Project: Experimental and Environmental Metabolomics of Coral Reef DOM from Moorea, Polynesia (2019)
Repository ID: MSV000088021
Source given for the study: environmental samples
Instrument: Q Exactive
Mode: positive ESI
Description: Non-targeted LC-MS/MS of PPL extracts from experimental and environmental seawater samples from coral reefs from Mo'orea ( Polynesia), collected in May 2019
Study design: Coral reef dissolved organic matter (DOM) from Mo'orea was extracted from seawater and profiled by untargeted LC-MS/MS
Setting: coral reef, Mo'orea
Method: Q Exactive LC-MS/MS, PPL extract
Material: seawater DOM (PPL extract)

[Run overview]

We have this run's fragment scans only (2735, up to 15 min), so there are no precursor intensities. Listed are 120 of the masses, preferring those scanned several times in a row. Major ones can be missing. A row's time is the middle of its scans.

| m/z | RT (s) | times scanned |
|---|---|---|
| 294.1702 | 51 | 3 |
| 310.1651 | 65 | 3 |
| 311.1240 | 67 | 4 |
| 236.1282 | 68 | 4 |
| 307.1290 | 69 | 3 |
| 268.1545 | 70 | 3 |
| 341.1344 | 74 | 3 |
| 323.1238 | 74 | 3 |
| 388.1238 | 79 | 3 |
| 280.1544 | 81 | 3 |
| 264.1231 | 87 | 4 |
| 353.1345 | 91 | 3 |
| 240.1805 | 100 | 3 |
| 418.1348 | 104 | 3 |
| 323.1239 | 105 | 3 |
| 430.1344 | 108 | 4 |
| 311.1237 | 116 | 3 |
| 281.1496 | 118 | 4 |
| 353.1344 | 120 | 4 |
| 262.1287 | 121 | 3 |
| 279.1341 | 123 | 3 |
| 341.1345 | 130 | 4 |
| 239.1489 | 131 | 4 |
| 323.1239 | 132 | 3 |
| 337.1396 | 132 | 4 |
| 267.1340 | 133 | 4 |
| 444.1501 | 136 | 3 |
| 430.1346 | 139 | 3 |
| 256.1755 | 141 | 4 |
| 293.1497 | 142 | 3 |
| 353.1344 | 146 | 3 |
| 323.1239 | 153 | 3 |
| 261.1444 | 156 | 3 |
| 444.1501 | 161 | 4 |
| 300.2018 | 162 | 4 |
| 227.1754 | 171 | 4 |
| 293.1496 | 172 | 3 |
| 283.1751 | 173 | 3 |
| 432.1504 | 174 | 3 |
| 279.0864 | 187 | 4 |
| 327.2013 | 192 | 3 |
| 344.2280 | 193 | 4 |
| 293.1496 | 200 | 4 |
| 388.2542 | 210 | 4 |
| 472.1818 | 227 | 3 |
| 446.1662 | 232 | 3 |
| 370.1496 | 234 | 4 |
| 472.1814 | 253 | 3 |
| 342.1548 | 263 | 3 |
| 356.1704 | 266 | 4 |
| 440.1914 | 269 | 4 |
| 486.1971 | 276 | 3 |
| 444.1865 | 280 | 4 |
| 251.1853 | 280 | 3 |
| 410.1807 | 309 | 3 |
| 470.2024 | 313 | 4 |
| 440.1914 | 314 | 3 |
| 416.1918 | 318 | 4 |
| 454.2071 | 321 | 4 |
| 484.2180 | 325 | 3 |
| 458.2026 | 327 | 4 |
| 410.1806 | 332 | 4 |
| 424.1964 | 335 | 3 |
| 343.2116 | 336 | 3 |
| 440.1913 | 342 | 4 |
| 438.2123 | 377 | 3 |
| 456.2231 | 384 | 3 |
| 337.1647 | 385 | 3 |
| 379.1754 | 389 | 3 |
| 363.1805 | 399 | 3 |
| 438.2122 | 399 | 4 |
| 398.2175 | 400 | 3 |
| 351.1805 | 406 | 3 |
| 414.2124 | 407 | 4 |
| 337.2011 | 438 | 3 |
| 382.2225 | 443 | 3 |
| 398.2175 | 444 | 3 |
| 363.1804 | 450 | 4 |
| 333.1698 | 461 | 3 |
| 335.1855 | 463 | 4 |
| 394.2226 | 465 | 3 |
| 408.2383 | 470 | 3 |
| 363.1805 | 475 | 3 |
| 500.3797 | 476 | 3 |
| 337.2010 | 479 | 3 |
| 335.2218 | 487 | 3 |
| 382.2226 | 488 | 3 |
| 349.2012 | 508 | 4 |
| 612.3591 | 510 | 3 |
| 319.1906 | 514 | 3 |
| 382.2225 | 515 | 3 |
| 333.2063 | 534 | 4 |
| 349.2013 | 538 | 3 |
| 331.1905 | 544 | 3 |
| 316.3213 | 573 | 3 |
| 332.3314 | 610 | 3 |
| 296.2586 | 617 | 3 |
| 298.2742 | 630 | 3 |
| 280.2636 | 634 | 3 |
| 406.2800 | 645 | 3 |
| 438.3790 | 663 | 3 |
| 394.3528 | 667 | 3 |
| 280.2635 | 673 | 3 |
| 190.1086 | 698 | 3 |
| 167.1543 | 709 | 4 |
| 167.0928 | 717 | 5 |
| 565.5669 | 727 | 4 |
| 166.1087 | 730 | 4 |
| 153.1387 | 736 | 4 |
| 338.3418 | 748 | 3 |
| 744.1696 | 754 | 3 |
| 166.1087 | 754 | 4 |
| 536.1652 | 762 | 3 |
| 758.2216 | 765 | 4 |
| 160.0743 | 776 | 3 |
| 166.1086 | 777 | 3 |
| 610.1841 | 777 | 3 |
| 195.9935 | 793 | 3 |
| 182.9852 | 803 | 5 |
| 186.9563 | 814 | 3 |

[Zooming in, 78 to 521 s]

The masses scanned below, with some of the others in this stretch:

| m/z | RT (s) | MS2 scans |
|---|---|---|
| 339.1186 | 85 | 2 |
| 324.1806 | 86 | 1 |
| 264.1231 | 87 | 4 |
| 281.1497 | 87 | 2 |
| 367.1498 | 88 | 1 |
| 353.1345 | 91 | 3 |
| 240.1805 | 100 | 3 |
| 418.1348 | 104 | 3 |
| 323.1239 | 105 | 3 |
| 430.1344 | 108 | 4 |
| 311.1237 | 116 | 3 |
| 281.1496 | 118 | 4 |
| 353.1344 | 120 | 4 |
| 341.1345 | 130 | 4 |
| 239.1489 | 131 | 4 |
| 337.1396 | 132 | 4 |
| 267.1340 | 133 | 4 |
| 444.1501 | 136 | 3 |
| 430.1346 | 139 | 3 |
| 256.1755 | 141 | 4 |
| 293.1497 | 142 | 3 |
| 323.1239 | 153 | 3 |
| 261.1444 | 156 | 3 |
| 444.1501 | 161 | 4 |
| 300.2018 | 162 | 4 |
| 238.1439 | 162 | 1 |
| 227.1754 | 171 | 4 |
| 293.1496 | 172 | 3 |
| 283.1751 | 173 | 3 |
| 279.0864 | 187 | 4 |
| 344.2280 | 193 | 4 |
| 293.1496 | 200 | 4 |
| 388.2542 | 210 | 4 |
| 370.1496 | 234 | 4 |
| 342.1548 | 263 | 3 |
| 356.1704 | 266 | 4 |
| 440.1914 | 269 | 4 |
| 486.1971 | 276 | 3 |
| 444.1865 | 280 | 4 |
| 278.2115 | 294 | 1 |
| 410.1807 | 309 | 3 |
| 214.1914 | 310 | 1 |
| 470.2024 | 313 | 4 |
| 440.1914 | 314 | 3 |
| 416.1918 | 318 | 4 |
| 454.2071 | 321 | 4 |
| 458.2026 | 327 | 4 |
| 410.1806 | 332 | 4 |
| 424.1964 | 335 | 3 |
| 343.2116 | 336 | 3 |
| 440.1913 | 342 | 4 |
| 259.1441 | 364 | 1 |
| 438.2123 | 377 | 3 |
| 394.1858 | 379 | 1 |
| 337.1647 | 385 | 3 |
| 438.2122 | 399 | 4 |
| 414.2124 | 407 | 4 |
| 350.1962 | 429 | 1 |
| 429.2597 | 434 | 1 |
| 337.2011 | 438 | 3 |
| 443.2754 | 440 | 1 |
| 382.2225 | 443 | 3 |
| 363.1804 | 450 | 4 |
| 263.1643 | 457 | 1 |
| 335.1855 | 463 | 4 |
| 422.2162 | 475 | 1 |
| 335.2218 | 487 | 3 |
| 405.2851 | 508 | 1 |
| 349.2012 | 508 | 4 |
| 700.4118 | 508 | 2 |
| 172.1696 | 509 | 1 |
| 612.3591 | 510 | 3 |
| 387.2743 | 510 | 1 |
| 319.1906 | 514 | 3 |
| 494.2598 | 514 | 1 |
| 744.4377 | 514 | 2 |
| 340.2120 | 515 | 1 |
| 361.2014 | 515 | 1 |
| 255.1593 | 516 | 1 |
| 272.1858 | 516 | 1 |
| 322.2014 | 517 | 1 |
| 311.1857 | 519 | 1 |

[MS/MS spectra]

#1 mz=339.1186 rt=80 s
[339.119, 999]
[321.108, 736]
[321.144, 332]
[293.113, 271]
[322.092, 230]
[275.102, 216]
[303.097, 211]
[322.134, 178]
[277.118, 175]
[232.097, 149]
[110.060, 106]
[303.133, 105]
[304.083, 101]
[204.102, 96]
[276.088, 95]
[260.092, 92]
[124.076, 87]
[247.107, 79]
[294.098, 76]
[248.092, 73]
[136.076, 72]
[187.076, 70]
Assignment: C15H19N2O7+; most likely C15H18N2O7 as [M+H]+. No structure assigned. (p = 0.86).
Peak formulas, by exact mass:
- m/z 110.060 C6H8NO+
- m/z 124.076 C7H10NO+
- m/z 136.076 C8H10NO+
- m/z 187.076 C12H11O2+
- m/z 204.102 C12H14NO2+
- m/z 232.097 C13H14NO3+
- m/z 247.107 C13H15N2O3+ loss of C2H4O4
- m/z 248.092 C13H14NO4+ loss of C2H5NO3
- m/z 260.092 C14H14NO4+ loss of CH5NO3
- m/z 275.102 C14H15N2O4+ loss of CH2O2 + H2O
- m/z 276.088 C14H14NO5+ loss of CH5NO2
- m/z 277.118 C14H17N2O4+ loss of CH2O3
- m/z 293.113 C14H17N2O5+ loss of CH2O2
- m/z 294.098 C14H16NO6+ loss of CH3NO
- m/z 303.097 C15H15N2O5+ loss of 2 H2O
- m/z 304.083 C15H14NO6+ loss of H2O + NH3
- m/z 321.108 C15H17N2O6+ loss of H2O
- m/z 322.092 C15H16NO7+ loss of NH3
- m/z 339.119 precursor

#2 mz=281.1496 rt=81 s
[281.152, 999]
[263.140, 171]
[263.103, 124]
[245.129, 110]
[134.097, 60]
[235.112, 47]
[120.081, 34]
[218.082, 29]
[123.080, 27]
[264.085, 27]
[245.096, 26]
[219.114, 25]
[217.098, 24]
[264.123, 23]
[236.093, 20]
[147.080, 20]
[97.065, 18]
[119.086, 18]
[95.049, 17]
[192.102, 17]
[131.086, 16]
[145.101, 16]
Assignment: Neutral losses: NH3 to 264.123, H2O to 263.140, 2 H2O to 245.129, C2H7N to 236.093. By mass alone: 145.101 C11H13+, 134.097 C9H12N+, 131.086 C10H11+, 120.081 C8H10N+, 119.086 C9H11+, 97.065 C6H9O+, 95.049 C6H7O+. Often a marker: 120.081 (phenylalanine immonium); isomers are possible. No formula scored well. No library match.

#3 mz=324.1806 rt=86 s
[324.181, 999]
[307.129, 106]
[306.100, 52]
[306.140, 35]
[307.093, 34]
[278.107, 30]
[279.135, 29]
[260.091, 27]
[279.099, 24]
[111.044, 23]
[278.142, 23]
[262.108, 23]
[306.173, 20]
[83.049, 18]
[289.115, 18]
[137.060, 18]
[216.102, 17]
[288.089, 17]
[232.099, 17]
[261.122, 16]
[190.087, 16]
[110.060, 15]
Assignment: Ion formula probably C17H26NO5+. A better scan would help confirm this.

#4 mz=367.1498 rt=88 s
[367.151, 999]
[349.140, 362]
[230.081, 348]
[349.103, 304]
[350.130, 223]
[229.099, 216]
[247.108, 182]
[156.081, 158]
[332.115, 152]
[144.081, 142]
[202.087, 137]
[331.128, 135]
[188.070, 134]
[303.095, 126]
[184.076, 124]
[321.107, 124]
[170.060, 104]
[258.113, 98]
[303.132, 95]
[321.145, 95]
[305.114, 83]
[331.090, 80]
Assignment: Neutral losses: H2O to 349.140, CH2O2 to 321.145, C2H6O to 321.107. By mass alone: 156.081 C11H10N+, 144.081 C10H10N+. No formula scored well. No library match.

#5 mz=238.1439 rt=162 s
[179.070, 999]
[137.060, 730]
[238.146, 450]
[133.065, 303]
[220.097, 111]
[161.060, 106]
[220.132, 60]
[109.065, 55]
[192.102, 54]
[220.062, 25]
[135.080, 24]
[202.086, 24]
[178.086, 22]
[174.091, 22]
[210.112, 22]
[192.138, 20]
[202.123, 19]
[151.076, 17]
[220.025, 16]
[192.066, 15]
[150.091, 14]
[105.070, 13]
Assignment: The ion is C13H20NO3+. (p = 1.00). Class: Carboxylic acids and derivatives.
Peak formulas, by exact mass:
- m/z 109.065 C7H9O+
- m/z 133.065 C9H9O+
- m/z 137.060 C8H9O2+
- m/z 161.060 C10H9O2+
- m/z 179.070 C10H11O3+ loss of C3H9N
- m/z 192.102 C11H14NO2+ loss of C2H6O
- m/z 238.146 precursor

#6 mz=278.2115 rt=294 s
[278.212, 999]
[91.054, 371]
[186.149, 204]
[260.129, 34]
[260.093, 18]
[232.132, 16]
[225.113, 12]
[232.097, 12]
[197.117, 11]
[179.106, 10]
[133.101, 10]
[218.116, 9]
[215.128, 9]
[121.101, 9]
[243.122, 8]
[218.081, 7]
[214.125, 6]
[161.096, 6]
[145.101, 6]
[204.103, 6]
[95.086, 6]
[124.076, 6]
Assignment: The ion is C17H28NO2+. (p = 0.99).
Peak formulas, by exact mass:
- m/z 91.054 C7H7+
- m/z 186.149 C10H20NO2+ loss of C7H8
- m/z 278.212 precursor
Candidates, with the chance of each:
- 11% C[N+](C)(CCCCCCCC(=O)O)Cc1ccccc1 as [M]+ (in silico)
- 5% 10-(benzylamino)decanoic acid, O=C(O)CCCCCCCCCNCc1ccccc1 as [M+H]+
- 84% other

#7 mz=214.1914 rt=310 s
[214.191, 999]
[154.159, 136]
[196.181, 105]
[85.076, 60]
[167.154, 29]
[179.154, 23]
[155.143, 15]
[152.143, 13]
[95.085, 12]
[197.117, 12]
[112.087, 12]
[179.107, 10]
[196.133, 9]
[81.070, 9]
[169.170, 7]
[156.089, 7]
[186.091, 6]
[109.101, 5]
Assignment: C11H24N3O+; most likely C11H23N3O as [M+H]+. No structure assigned. (p = 0.87).
Peak formulas, by exact mass:
- m/z 81.070 C6H9+
- m/z 85.076 C4H9N2+
- m/z 95.085 C7H11+
- m/z 112.087 C5H10N3+
- m/z 152.143 C10H18N+ loss of CH6N2O
- m/z 154.159 C10H20N+ loss of CH4N2O
- m/z 155.143 C10H19O+ loss of CH5N3
- m/z 167.154 C10H19N2+ loss of CH5NO
- m/z 169.170 C10H21N2+ loss of CH3NO
- m/z 179.154 C11H19N2+ loss of H2O + NH3
- m/z 196.181 C11H22N3+ loss of H2O
- m/z 214.191 precursor

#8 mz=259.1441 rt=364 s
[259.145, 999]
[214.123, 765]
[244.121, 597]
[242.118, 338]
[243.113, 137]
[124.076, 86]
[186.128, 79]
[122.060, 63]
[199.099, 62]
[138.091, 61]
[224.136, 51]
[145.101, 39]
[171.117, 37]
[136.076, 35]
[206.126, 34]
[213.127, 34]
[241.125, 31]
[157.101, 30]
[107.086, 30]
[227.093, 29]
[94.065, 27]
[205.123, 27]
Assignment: C15H19N2O2+; most likely C15H18N2O2 as [M+H]+. No structure assigned. (p = 0.91).
Peak formulas, by exact mass:
- m/z 122.060 C7H8NO+
- m/z 124.076 C7H10NO+
- m/z 136.076 C8H10NO+
- m/z 138.091 C8H12NO+
- m/z 145.101 C11H13+
- m/z 171.117 C13H15+ loss of C2H4N2O2
- m/z 186.128 C13H16N+ loss of C2H3NO2
- m/z 214.123 C14H16NO+ loss of CH3NO
- m/z 242.118 C15H16NO2+ loss of NH3
- m/z 243.113 C14H15N2O2+ loss of CH4
- m/z 244.121 C14H16N2O2+•
- m/z 259.145 precursor

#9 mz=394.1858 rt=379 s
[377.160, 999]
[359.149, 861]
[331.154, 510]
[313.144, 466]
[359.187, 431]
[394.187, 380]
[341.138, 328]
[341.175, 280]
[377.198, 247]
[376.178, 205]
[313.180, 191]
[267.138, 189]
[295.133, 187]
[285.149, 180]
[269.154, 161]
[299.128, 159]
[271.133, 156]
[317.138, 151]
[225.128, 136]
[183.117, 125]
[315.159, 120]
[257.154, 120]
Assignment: The ion is C20H28NO7+. (p = 1.00).
Peak formulas, by exact mass:
- m/z 183.117 C14H15+
- m/z 225.128 C16H17O+
- m/z 257.154 C17H21O2+
- m/z 267.138 C18H19O2+
- m/z 269.154 C18H21O2+
- m/z 271.133 C17H19O3+
- m/z 285.149 C18H21O3+
- m/z 295.133 C19H19O3+
- m/z 299.128 C18H19O4+
- m/z 313.144 C19H21O4+
- m/z 315.159 C19H23O4+ loss of CH5NO3
- m/z 317.138 C18H21O5+ loss of C2H7NO2
- m/z 331.154 C19H23O5+ loss of CH5NO2
- m/z 341.138 C20H21O5+ loss of 2 H2O + NH3
- m/z 359.149 C20H23O6+ loss of H2O + NH3
- m/z 377.160 C20H25O7+ loss of NH3
- m/z 394.187 precursor

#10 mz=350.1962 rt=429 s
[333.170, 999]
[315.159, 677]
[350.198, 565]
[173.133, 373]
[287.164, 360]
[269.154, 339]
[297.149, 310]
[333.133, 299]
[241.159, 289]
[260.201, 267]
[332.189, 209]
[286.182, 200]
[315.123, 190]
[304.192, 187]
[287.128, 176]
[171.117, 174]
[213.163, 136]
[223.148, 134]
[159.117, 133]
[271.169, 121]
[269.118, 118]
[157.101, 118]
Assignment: The ion is C19H28NO5+. (p = 0.99).
Peak formulas, by exact mass:
- m/z 157.101 C12H13+
- m/z 159.117 C12H15+
- m/z 171.117 C13H15+
- m/z 173.133 C13H17+
- m/z 213.163 C16H21+
- m/z 223.148 C17H19+
- m/z 241.159 C17H21O+
- m/z 260.201 C17H26NO+ loss of C2H2O4
- m/z 269.118 C17H17O3+
- m/z 269.154 C18H21O2+
- m/z 271.169 C18H23O2+ loss of CH5NO3
- m/z 287.128 C17H19O4+
- m/z 287.164 C18H23O3+ loss of CH5NO2
- m/z 297.149 C19H21O3+ loss of 2 H2O + NH3
- m/z 304.192 C18H26NO3+ loss of CH2O2
- m/z 315.159 C19H23O4+ loss of H2O + NH3
- m/z 333.170 C19H25O5+ loss of NH3
- m/z 350.198 precursor

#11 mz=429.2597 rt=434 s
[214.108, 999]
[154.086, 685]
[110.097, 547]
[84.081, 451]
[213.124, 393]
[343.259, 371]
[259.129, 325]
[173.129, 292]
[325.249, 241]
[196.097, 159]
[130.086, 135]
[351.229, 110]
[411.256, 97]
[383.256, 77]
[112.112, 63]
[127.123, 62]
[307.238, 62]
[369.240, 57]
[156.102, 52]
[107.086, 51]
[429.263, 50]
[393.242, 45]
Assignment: C21H37N2O7+; most likely C21H36N2O7 as [M+H]+. No structure assigned. (p = 0.95). Class: Carboxylic acids and derivatives.
Peak formulas, by exact mass:
- m/z 84.081 C5H10N+
- m/z 107.086 C8H11+
- m/z 110.097 C7H12N+
- m/z 112.112 C7H14N+
- m/z 127.123 C7H15N2+
- m/z 130.086 C6H12NO2+
- m/z 154.086 C8H12NO2+
- m/z 156.102 C8H14NO2+
- m/z 173.129 C8H17N2O2+
- m/z 196.097 C10H14NO3+
- m/z 213.124 C10H17N2O3+
- m/z 214.108 C10H16NO4+
- m/z 259.129 C11H19N2O5+
- m/z 307.238 C18H31N2O2+
- m/z 325.249 C18H33N2O3+
- m/z 343.259 C18H35N2O4+ loss of C3H2O3
- m/z 351.229 C19H31N2O4+ loss of C2H6O3
- m/z 369.240 C19H33N2O5+ loss of C2H4O2
- m/z 429.263 precursor

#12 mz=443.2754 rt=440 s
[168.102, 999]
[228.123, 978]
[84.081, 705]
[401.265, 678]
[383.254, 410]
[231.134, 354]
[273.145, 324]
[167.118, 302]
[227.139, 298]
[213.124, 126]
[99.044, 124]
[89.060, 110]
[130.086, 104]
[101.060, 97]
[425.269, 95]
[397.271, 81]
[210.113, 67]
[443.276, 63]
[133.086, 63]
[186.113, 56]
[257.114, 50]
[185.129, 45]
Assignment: C22H39N2O7+; most likely C22H38N2O7 as [M+H]+. No structure assigned. (p = 0.85). Class: Carboxylic acids and derivatives.
Peak formulas, by exact mass:
- m/z 84.081 C5H10N+
- m/z 89.060 C4H9O2+
- m/z 99.044 C5H7O2+
- m/z 101.060 C5H9O2+
- m/z 130.086 C6H12NO2+
- m/z 133.086 C6H13O3+
- m/z 167.118 C9H15N2O+
- m/z 168.102 C9H14NO2+
- m/z 185.129 C9H17N2O2+
- m/z 186.113 C9H16NO3+
- m/z 210.113 C11H16NO3+
- m/z 213.124 C10H17N2O3+
- m/z 227.139 C11H19N2O3+
- m/z 228.123 C11H18NO4+
- m/z 231.134 C10H19N2O4+
- m/z 257.114 C11H17N2O5+
- m/z 273.145 C12H21N2O5+
- m/z 383.254 C20H35N2O5+ loss of C2H4O2
- m/z 397.271 C21H37N2O5+ loss of CH2O2
- m/z 401.265 C20H37N2O6+ loss of C2H2O
- m/z 443.276 precursor

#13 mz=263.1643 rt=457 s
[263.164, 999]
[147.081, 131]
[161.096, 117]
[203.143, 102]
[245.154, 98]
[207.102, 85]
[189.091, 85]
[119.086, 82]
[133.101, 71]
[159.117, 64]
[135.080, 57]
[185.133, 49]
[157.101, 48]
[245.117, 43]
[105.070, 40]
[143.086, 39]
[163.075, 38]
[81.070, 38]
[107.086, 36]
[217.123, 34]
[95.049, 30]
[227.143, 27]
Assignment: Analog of Terrecyclic Acid (C=C1C(=O)CC2C3CCC(C(=O)O)C12CC3(C)C); mass difference +14.0157, +CH2. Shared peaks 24, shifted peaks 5. Formula C16H22O3, [M+H]+. The scaffold is a hypothesis.
Peak formulas, by exact mass:
- m/z 105.070 C8H9+
- m/z 107.086 C8H11+
- m/z 119.086 C9H11+
- m/z 133.101 C10H13+
- m/z 143.086 C11H11+
- m/z 147.081 C10H11O+
- m/z 157.101 C12H13+
- m/z 159.117 C12H15+
- m/z 161.096 C11H13O+
- m/z 185.133 C14H17+ loss of C2H6O3
- m/z 189.091 C12H13O2+ loss of C4H10O
- m/z 203.143 C14H19O+ loss of C2H4O2
- m/z 207.102 C12H15O3+ loss of C4H8
- m/z 227.143 C16H19O+ loss of 2 H2O
- m/z 245.154 C16H21O2+ loss of H2O
- m/z 263.164 precursor

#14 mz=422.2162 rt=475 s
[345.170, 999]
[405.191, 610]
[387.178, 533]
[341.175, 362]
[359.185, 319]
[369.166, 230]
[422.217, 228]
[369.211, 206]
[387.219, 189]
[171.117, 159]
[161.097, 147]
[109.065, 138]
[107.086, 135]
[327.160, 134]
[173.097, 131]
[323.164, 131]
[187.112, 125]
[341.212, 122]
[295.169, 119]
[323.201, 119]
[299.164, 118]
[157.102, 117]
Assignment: C22H32NO7+; most likely C22H28O7 as [M+NH4]+. No structure assigned. (p = 0.91).
Peak formulas, by exact mass:
- m/z 107.086 C8H11+
- m/z 109.065 C7H9O+
- m/z 157.102 C12H13+
- m/z 161.097 C11H13O+
- m/z 171.117 C13H15+
- m/z 173.097 C12H13O+
- m/z 187.112 C13H15O+
- m/z 295.169 C20H23O2+
- m/z 299.164 C19H23O3+
- m/z 323.164 C21H23O3+
- m/z 327.160 C20H23O4+
- m/z 341.175 C21H25O4+
- m/z 345.170 C20H25O5+ loss of C2H7NO2
- m/z 359.185 C21H27O5+ loss of CH5NO2
- m/z 405.191 C22H29O7+ loss of NH3
- m/z 422.217 precursor

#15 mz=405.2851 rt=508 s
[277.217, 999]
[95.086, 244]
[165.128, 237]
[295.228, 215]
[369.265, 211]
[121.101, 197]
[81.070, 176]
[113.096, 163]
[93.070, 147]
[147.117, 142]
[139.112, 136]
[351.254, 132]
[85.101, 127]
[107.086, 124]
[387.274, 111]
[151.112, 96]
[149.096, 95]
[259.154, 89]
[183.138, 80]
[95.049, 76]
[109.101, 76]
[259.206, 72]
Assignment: A weak lead: MG 18:1;O3, C21H40O7, [M+H]+. (p = 0.54).
Peak formulas, by exact mass:
- m/z 81.070 C6H9+
- m/z 85.101 C6H13+
- m/z 93.070 C7H9+
- m/z 95.049 C6H7O+
- m/z 95.086 C7H11+
- m/z 107.086 C8H11+
- m/z 109.101 C8H13+
- m/z 113.096 C7H13O+
- m/z 121.101 C9H13+
- m/z 139.112 C9H15O+
- m/z 147.117 C11H15+
- m/z 149.096 C10H13O+
- m/z 151.112 C10H15O+
- m/z 165.128 C11H17O+
- m/z 183.138 C11H19O2+
- m/z 259.154 C13H23O5+
- m/z 259.206 C18H27O+
- m/z 277.217 C18H29O2+
- m/z 295.228 C18H31O3+
- m/z 351.254 C21H35O4+ loss of 3 H2O
- m/z 369.265 C21H37O5+ loss of 2 H2O
- m/z 387.274 C21H39O6+ loss of H2O

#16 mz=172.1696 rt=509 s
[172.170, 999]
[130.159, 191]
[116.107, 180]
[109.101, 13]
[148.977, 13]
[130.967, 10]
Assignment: C10H22NO+; most likely C10H21NO as [M+H]+. No structure assigned. (p = 0.98). Class: Carboxylic acids and derivatives.
Peak formulas, by exact mass:
- m/z 109.101 C8H13+
- m/z 116.107 C6H14NO+ loss of C4H8
- m/z 130.159 C8H20N+ loss of C2H2O
- m/z 172.170 precursor
Candidates for C10H21NO [M+H]+, with the chance of each:
- 17% N,N-Dibutylacetamide, CCCCN(CCCC)C(C)=O
- 83% other

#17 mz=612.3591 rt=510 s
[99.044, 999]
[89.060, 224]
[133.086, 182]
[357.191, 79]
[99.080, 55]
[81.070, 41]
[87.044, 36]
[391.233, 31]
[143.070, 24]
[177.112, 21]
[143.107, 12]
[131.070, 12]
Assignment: C28H54NO13+; most likely C28H50O13 as [M+NH4]+. No structure assigned. (p = 0.99). Class: Carboxylic acids and derivatives.
Peak formulas, by exact mass:
- m/z 81.070 C6H9+
- m/z 89.060 C4H9O2+
- m/z 99.044 C5H7O2+
- m/z 99.080 C6H11O+
- m/z 133.086 C6H13O3+

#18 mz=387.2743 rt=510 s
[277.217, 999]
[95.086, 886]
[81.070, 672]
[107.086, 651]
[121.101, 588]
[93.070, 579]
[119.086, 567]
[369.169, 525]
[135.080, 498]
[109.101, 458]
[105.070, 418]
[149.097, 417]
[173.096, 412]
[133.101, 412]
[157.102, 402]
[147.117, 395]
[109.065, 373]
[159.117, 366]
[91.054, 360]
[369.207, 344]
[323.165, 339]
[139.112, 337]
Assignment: Appears at about the same time as scan 15, and the two masses fit one molecule, C21H40O7, as [M+H]+ there and [M+H-H2O]+ here. That would make the ion C21H39O6+.
Peak formulas, by exact mass:
- m/z 81.070 C6H9+
- m/z 91.054 C7H7+
- m/z 93.070 C7H9+
- m/z 95.086 C7H11+
- m/z 105.070 C8H9+
- m/z 107.086 C8H11+
- m/z 109.065 C7H9O+
- m/z 109.101 C8H13+
- m/z 119.086 C9H11+
- m/z 121.101 C9H13+
- m/z 133.101 C10H13+
- m/z 135.080 C9H11O+
- m/z 139.112 C9H15O+
- m/z 147.117 C11H15+
- m/z 149.097 C10H13O+
- m/z 157.102 C12H13+
- m/z 159.117 C12H15+
- m/z 173.096 C12H13O+
- m/z 277.217 C18H29O2+

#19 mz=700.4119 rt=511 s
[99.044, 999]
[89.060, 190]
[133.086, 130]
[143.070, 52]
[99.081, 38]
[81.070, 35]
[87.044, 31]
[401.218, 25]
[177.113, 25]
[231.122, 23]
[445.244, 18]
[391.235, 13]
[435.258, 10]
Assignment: C32H62NO15+; most likely C32H58O15 as [M+NH4]+. No structure assigned. (p = 0.99). Class: Carboxylic acids and derivatives.
Peak formulas, by exact mass:
- m/z 89.060 C4H9O2+
- m/z 99.044 C5H7O2+
- m/z 133.086 C6H13O3+
- m/z 143.070 C7H11O3+

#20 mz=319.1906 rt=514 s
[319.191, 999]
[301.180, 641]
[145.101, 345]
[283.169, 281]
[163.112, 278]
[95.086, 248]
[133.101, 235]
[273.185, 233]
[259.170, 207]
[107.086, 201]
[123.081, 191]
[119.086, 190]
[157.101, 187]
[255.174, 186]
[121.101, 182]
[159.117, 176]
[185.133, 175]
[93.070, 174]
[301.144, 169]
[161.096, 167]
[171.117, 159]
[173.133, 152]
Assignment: The ion is C19H27O4+. (p = 1.00).
Peak formulas, by exact mass:
- m/z 93.070 C7H9+
- m/z 95.086 C7H11+
- m/z 107.086 C8H11+
- m/z 119.086 C9H11+
- m/z 121.101 C9H13+
- m/z 123.081 C8H11O+
- m/z 133.101 C10H13+
- m/z 145.101 C11H13+
- m/z 157.101 C12H13+
- m/z 159.117 C12H15+
- m/z 161.096 C11H13O+
- m/z 163.112 C11H15O+
- m/z 171.117 C13H15+
- m/z 173.133 C13H17+
- m/z 185.133 C14H17+
- m/z 255.174 C18H23O+ loss of CH2O2 + H2O
- m/z 259.170 C17H23O2+ loss of C2H4O2
- m/z 273.185 C18H25O2+ loss of CH2O2
- m/z 283.169 C19H23O2+ loss of 2 H2O
- m/z 301.180 C19H25O3+ loss of H2O
- m/z 319.191 precursor

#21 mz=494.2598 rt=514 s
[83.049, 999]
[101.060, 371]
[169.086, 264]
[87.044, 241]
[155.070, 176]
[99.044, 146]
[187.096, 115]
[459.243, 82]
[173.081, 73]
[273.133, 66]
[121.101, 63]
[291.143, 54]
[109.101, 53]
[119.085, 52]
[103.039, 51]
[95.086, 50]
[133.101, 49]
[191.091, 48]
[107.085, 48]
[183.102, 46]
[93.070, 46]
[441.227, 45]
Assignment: C22H40NO11+; most likely C22H36O11 as [M+NH4]+. No structure assigned. (p = 0.97). Class: Carboxylic acids and derivatives.
Peak formulas, by exact mass:
- m/z 83.049 C5H7O+
- m/z 87.044 C4H7O2+
- m/z 93.070 C7H9+
- m/z 95.086 C7H11+
- m/z 99.044 C5H7O2+
- m/z 101.060 C5H9O2+
- m/z 103.039 C4H7O3+
- m/z 107.085 C8H11+
- m/z 109.101 C8H13+
- m/z 119.085 C9H11+
- m/z 121.101 C9H13+
- m/z 133.101 C10H13+
- m/z 155.070 C8H11O3+
- m/z 169.086 C9H13O3+
- m/z 173.081 C8H13O4+
- m/z 183.102 C10H15O3+
- m/z 187.096 C9H15O4+
- m/z 191.091 C8H15O5+
- m/z 273.133 C13H21O6+
- m/z 291.143 C13H23O7+

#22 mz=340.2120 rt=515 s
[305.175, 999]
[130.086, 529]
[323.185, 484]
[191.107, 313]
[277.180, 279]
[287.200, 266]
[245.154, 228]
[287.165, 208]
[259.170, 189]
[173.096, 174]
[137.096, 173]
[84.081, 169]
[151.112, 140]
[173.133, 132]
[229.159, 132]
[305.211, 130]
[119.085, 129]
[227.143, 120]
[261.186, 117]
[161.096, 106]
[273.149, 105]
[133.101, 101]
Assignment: The ion is C18H30NO5+. (p = 1.00).
Peak formulas, by exact mass:
- m/z 119.085 C9H11+
- m/z 133.101 C10H13+
- m/z 137.096 C9H13O+
- m/z 151.112 C10H15O+
- m/z 161.096 C11H13O+
- m/z 173.096 C12H13O+
- m/z 173.133 C13H17+
- m/z 191.107 C12H15O2+
- m/z 227.143 C16H19O+
- m/z 229.159 C16H21O+
- m/z 245.154 C16H21O2+
- m/z 259.170 C17H23O2+
- m/z 261.186 C17H25O2+ loss of CH5NO3
- m/z 273.149 C17H21O3+
- m/z 277.180 C17H25O3+ loss of CH5NO2
- m/z 287.165 C18H23O3+ loss of 2 H2O + NH3
- m/z 305.175 C18H25O4+ loss of H2O + NH3
- m/z 323.185 C18H27O5+ loss of NH3

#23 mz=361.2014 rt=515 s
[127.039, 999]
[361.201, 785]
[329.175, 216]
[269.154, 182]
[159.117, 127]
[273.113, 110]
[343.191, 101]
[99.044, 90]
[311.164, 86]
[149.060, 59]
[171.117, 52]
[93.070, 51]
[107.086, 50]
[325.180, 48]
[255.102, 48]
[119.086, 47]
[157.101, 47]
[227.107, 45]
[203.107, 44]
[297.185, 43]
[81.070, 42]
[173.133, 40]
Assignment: The ion is C21H29O5+. (p = 0.98).
Peak formulas, by exact mass:
- m/z 81.070 C6H9+
- m/z 93.070 C7H9+
- m/z 99.044 C5H7O2+
- m/z 107.086 C8H11+
- m/z 119.086 C9H11+
- m/z 127.039 C6H7O3+
- m/z 149.060 C9H9O2+
- m/z 157.101 C12H13+
- m/z 159.117 C12H15+
- m/z 171.117 C13H15+
- m/z 173.133 C13H17+
- m/z 203.107 C13H15O2+
- m/z 227.107 C15H15O2+
- m/z 269.154 C18H21O2+ loss of C3H8O3
- m/z 273.113 C16H17O4+ loss of C5H12O
- m/z 297.185 C20H25O2+ loss of CH2O2 + H2O
- m/z 311.164 C20H23O3+
- m/z 325.180 C21H25O3+ loss of 2 H2O
- m/z 329.175 C20H25O4+ loss of CH4O
- m/z 343.191 C21H27O4+ loss of H2O
- m/z 361.201 precursor

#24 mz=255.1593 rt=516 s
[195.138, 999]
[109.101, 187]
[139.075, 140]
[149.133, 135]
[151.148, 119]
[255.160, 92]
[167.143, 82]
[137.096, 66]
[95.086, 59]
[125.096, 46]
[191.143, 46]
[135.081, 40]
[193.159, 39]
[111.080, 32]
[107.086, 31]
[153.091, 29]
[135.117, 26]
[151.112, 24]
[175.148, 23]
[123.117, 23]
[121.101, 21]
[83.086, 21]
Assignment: The ion is C14H23O4+. (p = 0.99).
Peak formulas, by exact mass:
- m/z 95.086 C7H11+
- m/z 109.101 C8H13+
- m/z 125.096 C8H13O+
- m/z 135.081 C9H11O+
- m/z 137.096 C9H13O+
- m/z 139.075 C8H11O2+
- m/z 149.133 C11H17+
- m/z 151.148 C11H19+
- m/z 167.143 C11H19O+ loss of C3H4O3
- m/z 191.143 C13H19O+ loss of CH2O2 + H2O
- m/z 195.138 C12H19O2+ loss of C2H4O2
- m/z 255.160 precursor

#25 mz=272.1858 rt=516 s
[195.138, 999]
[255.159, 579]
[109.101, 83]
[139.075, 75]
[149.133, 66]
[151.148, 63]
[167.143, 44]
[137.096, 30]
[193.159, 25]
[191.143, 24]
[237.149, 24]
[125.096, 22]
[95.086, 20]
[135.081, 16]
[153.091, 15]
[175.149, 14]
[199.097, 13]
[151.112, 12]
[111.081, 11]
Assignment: The ion is C14H26NO4+. (p = 1.00).
Peak formulas, by exact mass:
- m/z 109.101 C8H13+
- m/z 139.075 C8H11O2+
- m/z 149.133 C11H17+
- m/z 151.148 C11H19+
- m/z 167.143 C11H19O+
- m/z 195.138 C12H19O2+ loss of C2H7NO2
- m/z 255.159 C14H23O4+ loss of NH3

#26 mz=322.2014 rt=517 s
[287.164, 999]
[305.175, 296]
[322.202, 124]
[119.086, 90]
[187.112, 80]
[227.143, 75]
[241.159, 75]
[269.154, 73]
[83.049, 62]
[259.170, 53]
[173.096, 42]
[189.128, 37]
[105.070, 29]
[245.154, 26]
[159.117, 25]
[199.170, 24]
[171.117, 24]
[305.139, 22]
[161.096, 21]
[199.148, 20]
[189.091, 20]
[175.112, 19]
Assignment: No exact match. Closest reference: Psilostachyin B, C=C1C(=O)OC2C1CCC(C)=C1CCC(=O)OC12C ([M+NH4]+ 280.1543), shifted by +42.0470 (+C3H6). (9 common, 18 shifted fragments) So [M+NH4]+ of C18H24O4. Treat the relationship as a lead only.
Peak formulas, by exact mass:
- m/z 105.070 C8H9+
- m/z 119.086 C9H11+
- m/z 159.117 C12H15+
- m/z 161.096 C11H13O+
- m/z 171.117 C13H15+
- m/z 175.112 C12H15O+
- m/z 187.112 C13H15O+
- m/z 189.091 C12H13O2+
- m/z 189.128 C13H17O+
- m/z 199.148 C15H19+
- m/z 227.143 C16H19O+
- m/z 241.159 C17H21O+
- m/z 245.154 C16H21O2+ loss of C2H7NO2
- m/z 259.170 C17H23O2+ loss of CH5NO2
- m/z 269.154 C18H21O2+ loss of 2 H2O + NH3
- m/z 287.164 C18H23O3+ loss of H2O + NH3
- m/z 305.175 C18H25O4+ loss of NH3
- m/z 322.202 precursor

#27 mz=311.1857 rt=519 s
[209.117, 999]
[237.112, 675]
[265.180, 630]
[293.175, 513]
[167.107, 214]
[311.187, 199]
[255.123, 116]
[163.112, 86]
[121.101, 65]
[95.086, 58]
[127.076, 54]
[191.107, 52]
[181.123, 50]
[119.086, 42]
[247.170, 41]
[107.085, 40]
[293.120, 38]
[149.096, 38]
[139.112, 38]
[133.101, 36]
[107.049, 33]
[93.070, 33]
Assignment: The ion is C17H27O5+. (p = 0.94).
Peak formulas, by exact mass:
- m/z 95.086 C7H11+
- m/z 119.086 C9H11+
- m/z 121.101 C9H13+
- m/z 127.076 C7H11O2+
- m/z 163.112 C11H15O+
- m/z 167.107 C10H15O2+
- m/z 181.123 C11H17O2+
- m/z 191.107 C12H15O2+
- m/z 209.117 C12H17O3+
- m/z 237.112 C13H17O4+ loss of C4H10O
- m/z 247.170 C16H23O2+ loss of CH2O2 + H2O
- m/z 255.123 C13H19O5+ loss of C4H8
- m/z 265.180 C16H25O3+ loss of CH2O2
- m/z 293.175 C17H25O4+ loss of H2O
- m/z 311.187 precursor

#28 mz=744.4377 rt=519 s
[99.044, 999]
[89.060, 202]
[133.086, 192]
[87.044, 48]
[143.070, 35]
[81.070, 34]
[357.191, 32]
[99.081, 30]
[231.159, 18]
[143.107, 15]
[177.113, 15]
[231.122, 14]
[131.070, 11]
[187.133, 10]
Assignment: C34H66NO16+; most likely C34H62O16 as [M+NH4]+. No structure assigned. (p = 0.99).
Peak formulas, by exact mass:
- m/z 87.044 C4H7O2+
- m/z 89.060 C4H9O2+
- m/z 99.044 C5H7O2+
- m/z 133.086 C6H13O3+

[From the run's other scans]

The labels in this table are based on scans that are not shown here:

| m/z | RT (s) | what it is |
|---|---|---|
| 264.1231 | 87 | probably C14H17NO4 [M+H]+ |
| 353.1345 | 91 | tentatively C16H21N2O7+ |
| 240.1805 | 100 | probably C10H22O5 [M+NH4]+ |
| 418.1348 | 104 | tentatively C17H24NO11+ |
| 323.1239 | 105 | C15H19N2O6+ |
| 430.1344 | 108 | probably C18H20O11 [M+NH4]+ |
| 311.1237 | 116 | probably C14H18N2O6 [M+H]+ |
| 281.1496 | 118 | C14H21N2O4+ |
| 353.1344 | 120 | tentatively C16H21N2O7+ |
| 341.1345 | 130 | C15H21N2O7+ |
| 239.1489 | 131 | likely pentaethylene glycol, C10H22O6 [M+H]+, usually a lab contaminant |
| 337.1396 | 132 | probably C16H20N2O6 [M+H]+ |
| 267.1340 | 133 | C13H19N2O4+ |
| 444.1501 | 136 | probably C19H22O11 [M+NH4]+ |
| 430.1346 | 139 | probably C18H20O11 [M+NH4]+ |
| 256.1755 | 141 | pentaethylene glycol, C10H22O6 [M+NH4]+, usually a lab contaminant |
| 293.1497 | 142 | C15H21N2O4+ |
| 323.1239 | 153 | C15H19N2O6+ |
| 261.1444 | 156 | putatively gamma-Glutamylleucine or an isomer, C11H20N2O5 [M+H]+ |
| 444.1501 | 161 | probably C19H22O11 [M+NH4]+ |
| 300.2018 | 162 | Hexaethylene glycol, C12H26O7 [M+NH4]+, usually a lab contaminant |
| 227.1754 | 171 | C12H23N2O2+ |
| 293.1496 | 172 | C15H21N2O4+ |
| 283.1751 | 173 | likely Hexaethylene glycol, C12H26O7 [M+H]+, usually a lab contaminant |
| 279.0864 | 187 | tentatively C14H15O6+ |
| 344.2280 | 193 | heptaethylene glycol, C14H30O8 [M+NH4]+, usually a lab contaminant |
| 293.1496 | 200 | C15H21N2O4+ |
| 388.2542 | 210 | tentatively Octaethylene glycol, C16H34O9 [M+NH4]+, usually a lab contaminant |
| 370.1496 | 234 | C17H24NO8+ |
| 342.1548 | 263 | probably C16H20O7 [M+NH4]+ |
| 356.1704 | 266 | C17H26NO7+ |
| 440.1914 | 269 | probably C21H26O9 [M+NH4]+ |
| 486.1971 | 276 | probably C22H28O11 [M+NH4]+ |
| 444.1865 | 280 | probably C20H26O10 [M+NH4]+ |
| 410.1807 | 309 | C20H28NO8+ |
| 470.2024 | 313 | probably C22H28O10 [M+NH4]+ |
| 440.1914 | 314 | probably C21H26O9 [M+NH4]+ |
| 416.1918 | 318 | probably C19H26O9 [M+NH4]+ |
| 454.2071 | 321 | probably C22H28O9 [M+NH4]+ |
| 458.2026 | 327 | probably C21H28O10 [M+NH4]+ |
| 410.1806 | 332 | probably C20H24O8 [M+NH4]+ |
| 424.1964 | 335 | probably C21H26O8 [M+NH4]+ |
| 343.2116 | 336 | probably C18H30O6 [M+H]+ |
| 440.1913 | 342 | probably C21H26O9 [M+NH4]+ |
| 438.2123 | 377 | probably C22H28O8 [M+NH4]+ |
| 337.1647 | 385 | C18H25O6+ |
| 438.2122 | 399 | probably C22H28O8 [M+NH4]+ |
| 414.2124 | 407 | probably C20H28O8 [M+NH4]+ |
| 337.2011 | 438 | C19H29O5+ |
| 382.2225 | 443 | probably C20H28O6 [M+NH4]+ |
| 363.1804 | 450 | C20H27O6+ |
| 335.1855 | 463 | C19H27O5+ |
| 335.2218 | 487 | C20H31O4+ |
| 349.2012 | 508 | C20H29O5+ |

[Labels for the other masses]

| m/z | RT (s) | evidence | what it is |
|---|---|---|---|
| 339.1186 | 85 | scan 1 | probably C15H18N2O7 [M+H]+ |
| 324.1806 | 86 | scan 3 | tentatively C17H26NO5+ |
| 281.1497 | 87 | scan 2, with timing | probably [M+NH4]+ of the molecule that gives 264.1231 (C14H17NO4) |
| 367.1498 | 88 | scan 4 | not assigned |
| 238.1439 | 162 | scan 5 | C13H20NO3+ |
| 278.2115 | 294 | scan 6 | C17H28NO2+ |
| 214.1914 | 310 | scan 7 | probably C11H23N3O [M+H]+ |
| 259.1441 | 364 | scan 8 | probably C15H18N2O2 [M+H]+ |
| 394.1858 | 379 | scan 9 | C20H28NO7+ |
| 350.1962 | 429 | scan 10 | C19H28NO5+ |
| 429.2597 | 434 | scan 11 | probably C21H36N2O7 [M+H]+ |
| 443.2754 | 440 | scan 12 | probably C22H38N2O7 [M+H]+ |
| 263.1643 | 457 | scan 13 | probably C16H22O3 [M+H]+ |
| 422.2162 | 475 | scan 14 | probably C22H28O7 [M+NH4]+ |
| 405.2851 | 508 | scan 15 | tentatively MG 18:1;O3, C21H40O7 [M+H]+ |
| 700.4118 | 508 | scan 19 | probably C32H58O15 [M+NH4]+, in a PEG-type series, so probably a contaminant |
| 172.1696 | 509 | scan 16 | probably C10H21NO [M+H]+ |
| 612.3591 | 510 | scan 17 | probably C28H50O13 [M+NH4]+, in a PEG-type series, so probably a contaminant |
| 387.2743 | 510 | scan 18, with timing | probably [M+H-H2O]+ of the molecule that gives 405.2851 (tentatively MG 18:1;O3) |
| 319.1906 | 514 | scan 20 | C19H27O4+ |
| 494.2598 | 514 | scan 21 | probably C22H36O11 [M+NH4]+ |
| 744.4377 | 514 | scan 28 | probably C34H62O16 [M+NH4]+, in a PEG-type series, so probably a contaminant |
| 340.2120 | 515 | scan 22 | C18H30NO5+ |
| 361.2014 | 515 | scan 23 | C21H29O5+ |
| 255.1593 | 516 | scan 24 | C14H23O4+ |
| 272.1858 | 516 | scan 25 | C14H26NO4+ |
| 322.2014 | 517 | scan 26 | probably C18H24O4 [M+NH4]+ |
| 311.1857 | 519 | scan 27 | C17H27O5+ |

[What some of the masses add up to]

- At 87 s, 2 masses probably come from one molecule, C14H17NO4: 264.1231 [M+H]+ and 281.1497 [M+NH4]+.
- At 508 s, 2 masses probably come from one molecule, tentatively MG 18:1;O3 (C21H40O7): 405.2851 [M+H]+ and 387.2743 [M+H-H2O]+.